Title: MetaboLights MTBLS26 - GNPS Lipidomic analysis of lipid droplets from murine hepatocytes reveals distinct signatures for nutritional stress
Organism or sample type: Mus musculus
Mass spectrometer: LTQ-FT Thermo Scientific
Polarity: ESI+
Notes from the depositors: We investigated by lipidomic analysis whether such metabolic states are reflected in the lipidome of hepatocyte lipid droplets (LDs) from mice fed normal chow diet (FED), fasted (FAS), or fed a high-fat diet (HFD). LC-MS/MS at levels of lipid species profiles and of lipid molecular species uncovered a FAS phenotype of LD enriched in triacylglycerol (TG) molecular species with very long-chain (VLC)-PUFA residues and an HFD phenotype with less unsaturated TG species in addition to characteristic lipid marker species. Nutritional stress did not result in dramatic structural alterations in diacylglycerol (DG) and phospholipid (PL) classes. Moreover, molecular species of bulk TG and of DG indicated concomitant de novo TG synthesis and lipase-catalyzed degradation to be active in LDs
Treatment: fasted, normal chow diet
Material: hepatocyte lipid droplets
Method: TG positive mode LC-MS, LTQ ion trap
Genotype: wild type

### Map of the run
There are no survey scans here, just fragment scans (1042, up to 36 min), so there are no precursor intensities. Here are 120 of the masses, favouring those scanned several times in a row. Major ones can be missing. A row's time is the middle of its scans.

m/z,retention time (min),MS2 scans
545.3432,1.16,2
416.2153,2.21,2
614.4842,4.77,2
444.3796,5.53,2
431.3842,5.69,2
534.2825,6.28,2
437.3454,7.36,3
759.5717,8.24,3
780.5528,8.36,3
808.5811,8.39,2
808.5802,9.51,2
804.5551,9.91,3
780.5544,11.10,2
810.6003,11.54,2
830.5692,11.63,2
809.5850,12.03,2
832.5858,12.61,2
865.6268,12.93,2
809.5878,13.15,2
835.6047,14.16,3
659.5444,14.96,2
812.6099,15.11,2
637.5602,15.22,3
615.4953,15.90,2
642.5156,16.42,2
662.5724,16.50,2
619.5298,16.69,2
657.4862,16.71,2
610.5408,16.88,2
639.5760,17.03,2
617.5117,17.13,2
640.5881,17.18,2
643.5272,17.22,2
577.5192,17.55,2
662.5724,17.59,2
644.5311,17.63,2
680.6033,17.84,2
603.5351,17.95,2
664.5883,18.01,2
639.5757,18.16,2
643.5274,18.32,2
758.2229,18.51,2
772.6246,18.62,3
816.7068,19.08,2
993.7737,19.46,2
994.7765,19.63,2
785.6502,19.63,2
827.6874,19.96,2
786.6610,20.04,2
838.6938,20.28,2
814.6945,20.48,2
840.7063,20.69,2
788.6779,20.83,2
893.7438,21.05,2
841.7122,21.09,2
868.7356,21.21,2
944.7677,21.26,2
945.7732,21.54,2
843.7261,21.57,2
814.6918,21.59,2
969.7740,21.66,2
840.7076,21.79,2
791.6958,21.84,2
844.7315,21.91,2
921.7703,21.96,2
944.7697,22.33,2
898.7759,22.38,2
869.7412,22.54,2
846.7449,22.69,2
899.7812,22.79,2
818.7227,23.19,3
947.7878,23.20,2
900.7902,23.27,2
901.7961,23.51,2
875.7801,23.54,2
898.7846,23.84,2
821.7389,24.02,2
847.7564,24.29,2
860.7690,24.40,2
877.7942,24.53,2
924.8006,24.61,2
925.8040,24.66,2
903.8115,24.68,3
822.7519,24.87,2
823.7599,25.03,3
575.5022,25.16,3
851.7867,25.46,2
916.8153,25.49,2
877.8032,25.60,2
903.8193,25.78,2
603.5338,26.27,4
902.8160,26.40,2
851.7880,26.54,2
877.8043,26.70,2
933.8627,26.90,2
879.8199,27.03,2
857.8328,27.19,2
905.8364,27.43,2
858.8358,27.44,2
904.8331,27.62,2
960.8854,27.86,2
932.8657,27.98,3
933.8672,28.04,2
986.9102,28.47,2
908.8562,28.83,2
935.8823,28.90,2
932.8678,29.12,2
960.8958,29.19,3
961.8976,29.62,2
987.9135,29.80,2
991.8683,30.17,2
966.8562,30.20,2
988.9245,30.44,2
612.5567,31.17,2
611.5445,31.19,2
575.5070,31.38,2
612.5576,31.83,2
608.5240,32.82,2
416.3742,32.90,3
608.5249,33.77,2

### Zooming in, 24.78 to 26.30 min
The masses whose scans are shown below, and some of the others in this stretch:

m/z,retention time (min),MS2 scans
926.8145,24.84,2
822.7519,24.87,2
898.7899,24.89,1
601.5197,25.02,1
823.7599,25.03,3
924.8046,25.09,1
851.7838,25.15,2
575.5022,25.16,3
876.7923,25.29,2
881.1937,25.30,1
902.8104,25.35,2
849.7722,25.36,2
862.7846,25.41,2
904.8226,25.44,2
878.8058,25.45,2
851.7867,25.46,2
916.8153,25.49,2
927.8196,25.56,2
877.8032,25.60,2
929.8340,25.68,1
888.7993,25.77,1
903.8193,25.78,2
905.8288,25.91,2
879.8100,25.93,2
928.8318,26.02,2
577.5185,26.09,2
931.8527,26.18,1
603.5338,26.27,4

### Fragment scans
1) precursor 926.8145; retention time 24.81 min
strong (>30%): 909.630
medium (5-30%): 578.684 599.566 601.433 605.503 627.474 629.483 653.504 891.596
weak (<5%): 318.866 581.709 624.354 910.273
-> Ion formula probably C59H108NO6+. Much of the strong signal is not assigned to this ion.

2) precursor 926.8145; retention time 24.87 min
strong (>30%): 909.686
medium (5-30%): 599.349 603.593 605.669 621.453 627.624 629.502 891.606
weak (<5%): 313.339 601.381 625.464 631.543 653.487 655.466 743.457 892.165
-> Ion formula probably C59H108NO6+. This scan alone may not settle the call. Much of the strong signal is not assigned to this ion.

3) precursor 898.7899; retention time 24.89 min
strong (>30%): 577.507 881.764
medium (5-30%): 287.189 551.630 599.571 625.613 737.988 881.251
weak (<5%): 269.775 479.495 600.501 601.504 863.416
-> Ion formula probably C57H104NO6+.
Peak assignments:
  881.764: C57H101O6+ loss of NH3
  625.613: C40H81O4+
  599.571: C41H75O2+

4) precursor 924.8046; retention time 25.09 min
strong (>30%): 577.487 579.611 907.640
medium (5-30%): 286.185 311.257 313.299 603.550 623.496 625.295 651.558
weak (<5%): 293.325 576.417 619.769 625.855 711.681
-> Ion formula probably C59H106NO6+.
Peak assignments:
  711.681: C45H91O5+
  651.558: C40H75O6+
  579.611: C39H79O2+
  577.487: C36H65O5+
  311.257: C19H35O3+

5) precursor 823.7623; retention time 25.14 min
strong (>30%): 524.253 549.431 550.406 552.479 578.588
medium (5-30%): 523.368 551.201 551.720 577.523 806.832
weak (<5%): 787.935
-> Ion formula probably C51H100NO6+. The selected precursor is its M+1 isotope peak.

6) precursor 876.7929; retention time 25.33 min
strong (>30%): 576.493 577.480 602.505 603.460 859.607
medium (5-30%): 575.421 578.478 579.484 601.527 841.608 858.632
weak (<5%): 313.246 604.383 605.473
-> Ion formula probably C55H106NO6+. This scan alone may not settle the call. Much of the strong signal is not assigned to this ion.

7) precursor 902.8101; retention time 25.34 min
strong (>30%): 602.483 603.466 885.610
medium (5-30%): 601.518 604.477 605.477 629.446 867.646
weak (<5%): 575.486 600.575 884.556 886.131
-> Ion formula probably C57H108NO6+. Much of the strong signal is not assigned to this ion.

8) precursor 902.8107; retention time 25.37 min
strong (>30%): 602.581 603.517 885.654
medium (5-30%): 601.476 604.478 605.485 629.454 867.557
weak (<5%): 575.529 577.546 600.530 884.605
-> The ion is C57H108NO6+. Class: Glycerolipids.
Peak assignments:
  602.581: C40H76NO2+
  575.529: C34H71O6+

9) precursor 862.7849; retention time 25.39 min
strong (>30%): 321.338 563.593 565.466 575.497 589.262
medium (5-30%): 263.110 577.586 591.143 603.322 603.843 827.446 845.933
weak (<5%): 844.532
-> Ion formula probably C54H104NO6+. Much of the strong signal is not assigned to this ion.

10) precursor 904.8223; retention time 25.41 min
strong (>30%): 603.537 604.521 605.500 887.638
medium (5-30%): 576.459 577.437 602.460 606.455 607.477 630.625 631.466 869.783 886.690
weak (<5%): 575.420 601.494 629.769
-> Ion formula probably C57H108NO6+. The selected precursor is its M+2 isotope peak.

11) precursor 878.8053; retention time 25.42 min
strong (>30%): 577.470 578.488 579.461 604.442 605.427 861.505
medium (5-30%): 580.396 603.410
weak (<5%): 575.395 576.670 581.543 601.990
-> Ion formula probably C55H106NO6+. The selected precursor is its M+2 isotope peak.

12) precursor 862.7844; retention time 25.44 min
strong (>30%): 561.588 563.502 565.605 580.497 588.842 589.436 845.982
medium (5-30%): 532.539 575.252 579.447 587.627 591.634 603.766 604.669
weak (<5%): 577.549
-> Ion formula probably C54H104NO6+.

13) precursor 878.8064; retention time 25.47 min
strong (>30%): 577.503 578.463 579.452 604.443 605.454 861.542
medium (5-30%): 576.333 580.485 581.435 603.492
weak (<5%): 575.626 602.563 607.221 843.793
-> Ion formula probably C55H106NO6+. The selected precursor is its M+2 isotope peak.

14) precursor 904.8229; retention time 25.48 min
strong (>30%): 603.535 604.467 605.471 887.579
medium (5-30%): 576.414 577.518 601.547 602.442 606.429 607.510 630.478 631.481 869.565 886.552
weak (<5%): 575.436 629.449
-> Ion formula probably C57H108NO6+. The selected precursor is its M+2 isotope peak.

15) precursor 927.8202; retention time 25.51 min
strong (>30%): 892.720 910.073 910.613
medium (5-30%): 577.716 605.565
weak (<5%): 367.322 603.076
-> Ion formula probably C59H108NO6+. The selected precursor is its M+1 isotope peak.

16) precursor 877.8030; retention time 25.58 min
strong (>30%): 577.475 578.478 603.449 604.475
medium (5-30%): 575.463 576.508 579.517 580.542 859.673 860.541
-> Ion formula probably C55H106NO6+. The selected precursor is its M+1 isotope peak.

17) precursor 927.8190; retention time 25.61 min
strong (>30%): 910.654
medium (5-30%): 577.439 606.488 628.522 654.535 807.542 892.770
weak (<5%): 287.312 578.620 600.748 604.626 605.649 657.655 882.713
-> Ion formula probably C59H108NO6+. The selected precursor is its M+1 isotope peak.

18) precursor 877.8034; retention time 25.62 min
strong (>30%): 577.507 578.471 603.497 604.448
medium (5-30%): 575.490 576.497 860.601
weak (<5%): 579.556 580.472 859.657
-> Ion formula probably C55H106NO6+. The selected precursor is its M+1 isotope peak.

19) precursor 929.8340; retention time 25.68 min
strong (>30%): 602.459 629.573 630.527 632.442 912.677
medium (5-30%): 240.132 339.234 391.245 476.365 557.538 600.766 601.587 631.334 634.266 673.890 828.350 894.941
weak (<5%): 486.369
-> Ion formula probably C59H110NO6+. The selected precursor is its M+1 isotope peak.

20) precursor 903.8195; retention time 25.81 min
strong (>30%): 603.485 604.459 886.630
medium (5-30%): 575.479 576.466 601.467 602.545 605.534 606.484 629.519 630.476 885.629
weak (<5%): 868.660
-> Ion formula probably C57H108NO6+. The selected precursor is its M+1 isotope peak.

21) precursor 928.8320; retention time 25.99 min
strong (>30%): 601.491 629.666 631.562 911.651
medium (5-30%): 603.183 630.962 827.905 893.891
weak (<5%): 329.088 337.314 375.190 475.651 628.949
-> Ion formula probably C59H110NO6+. Much of the strong signal is not assigned to this ion.

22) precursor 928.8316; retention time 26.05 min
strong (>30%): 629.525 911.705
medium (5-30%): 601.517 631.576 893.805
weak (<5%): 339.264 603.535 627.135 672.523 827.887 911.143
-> The ion is C59H110NO6+. Much of the strong signal is not assigned to this ion.

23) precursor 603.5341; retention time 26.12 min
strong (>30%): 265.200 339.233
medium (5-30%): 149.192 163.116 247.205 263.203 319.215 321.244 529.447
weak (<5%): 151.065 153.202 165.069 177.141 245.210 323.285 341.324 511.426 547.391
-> Ion formula probably C39H71O4+. Much of the strong signal is not assigned to this ion.

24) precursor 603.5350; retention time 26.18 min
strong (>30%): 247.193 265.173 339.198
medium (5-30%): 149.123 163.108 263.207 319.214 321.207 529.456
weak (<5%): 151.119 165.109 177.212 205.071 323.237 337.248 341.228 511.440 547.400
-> Ion formula probably C39H71O4+. Much of the strong signal is not assigned to this ion.

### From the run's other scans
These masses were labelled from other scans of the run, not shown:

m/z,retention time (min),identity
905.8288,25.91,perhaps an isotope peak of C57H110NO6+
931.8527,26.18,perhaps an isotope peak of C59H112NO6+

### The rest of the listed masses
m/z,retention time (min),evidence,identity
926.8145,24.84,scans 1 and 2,tentatively C59H108NO6+ (the spectrum may be mixed)
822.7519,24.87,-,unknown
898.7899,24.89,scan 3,tentatively C57H104NO6+
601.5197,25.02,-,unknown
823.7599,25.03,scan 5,perhaps an isotope peak of C51H100NO6+
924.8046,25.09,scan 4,tentatively C59H106NO6+
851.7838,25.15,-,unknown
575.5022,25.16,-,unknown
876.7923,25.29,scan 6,tentatively C55H106NO6+ (the spectrum may be mixed)
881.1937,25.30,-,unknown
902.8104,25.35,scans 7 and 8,tentatively C57H108NO6+ (the spectrum may be mixed)
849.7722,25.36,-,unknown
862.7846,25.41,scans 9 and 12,tentatively C54H104NO6+ (the spectrum may be mixed)
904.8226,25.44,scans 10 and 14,perhaps an isotope peak of C57H108NO6+
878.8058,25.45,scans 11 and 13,perhaps an isotope peak of C55H106NO6+
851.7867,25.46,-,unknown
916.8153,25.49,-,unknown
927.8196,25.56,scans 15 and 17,perhaps an isotope peak of C59H108NO6+
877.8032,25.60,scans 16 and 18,perhaps an isotope peak of C55H106NO6+
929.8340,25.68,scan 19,perhaps an isotope peak of C59H110NO6+
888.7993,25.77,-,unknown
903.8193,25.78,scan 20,perhaps an isotope peak of C57H108NO6+
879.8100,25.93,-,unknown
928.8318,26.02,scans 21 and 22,tentatively C59H110NO6+ (the spectrum may be mixed)
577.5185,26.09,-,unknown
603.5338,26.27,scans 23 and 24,tentatively C39H71O4+ (the spectrum may be mixed)